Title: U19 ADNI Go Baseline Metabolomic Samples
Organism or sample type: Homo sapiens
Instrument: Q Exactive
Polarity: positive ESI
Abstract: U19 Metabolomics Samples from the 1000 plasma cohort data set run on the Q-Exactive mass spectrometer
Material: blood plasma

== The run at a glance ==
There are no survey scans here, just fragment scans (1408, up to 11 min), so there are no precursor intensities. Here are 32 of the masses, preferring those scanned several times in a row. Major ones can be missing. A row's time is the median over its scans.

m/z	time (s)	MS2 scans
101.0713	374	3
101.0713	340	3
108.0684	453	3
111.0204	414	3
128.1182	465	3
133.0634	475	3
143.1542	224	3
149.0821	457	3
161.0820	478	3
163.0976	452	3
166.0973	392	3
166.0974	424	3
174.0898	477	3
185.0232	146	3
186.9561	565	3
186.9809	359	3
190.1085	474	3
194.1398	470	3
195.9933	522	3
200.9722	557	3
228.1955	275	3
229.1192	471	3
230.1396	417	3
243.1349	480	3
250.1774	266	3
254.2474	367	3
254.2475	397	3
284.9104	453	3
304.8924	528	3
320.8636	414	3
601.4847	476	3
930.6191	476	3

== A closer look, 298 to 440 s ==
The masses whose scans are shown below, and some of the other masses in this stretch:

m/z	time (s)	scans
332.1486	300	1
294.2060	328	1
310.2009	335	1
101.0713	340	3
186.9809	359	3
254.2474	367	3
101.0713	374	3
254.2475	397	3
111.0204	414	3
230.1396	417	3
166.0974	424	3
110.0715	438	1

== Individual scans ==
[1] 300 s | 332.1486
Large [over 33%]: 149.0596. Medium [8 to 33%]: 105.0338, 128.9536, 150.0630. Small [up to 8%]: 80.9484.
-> [M+NH4]+ of C18H18O5: Diethylene glycol dibenzoate, O=C(OCCOCCOC(=O)c1ccccc1)c1ccccc1.
Structure candidates for C18H18O5 [M+NH4]+, most likely first:
  Diethylene glycol dibenzoate, O=C(OCCOCCOC(=O)c1ccccc1)c1ccccc1: 0.96
  not listed: 0.04

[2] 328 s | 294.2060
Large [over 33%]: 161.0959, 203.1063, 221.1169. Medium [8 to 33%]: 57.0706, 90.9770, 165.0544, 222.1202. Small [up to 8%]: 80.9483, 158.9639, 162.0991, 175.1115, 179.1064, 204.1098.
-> The ion is C17H28NO3+.

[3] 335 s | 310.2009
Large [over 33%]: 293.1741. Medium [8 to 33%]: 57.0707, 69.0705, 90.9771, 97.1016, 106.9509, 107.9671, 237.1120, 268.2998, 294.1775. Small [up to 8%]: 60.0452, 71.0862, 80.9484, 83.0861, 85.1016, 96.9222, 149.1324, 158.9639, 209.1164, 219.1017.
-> The ion is C17H28NO4+.

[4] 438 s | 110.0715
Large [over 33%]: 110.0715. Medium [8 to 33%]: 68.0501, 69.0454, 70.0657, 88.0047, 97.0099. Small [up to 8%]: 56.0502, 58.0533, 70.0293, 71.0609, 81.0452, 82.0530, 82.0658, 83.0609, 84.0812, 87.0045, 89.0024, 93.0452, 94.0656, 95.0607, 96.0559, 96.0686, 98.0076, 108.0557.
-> The ion is C5H8N3+.

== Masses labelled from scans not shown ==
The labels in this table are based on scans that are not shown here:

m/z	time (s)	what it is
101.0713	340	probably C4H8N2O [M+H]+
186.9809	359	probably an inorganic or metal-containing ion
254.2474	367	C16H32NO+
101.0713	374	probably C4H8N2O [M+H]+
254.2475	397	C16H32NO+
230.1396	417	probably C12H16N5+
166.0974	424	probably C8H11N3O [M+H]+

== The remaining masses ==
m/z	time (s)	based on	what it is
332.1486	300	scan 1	Diethylene glycol dibenzoate, C18H18O5 [M+NH4]+, usually a lab contaminant
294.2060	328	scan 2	C17H28NO3+
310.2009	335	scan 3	C17H28NO4+
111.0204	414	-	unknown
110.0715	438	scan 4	C5H8N3+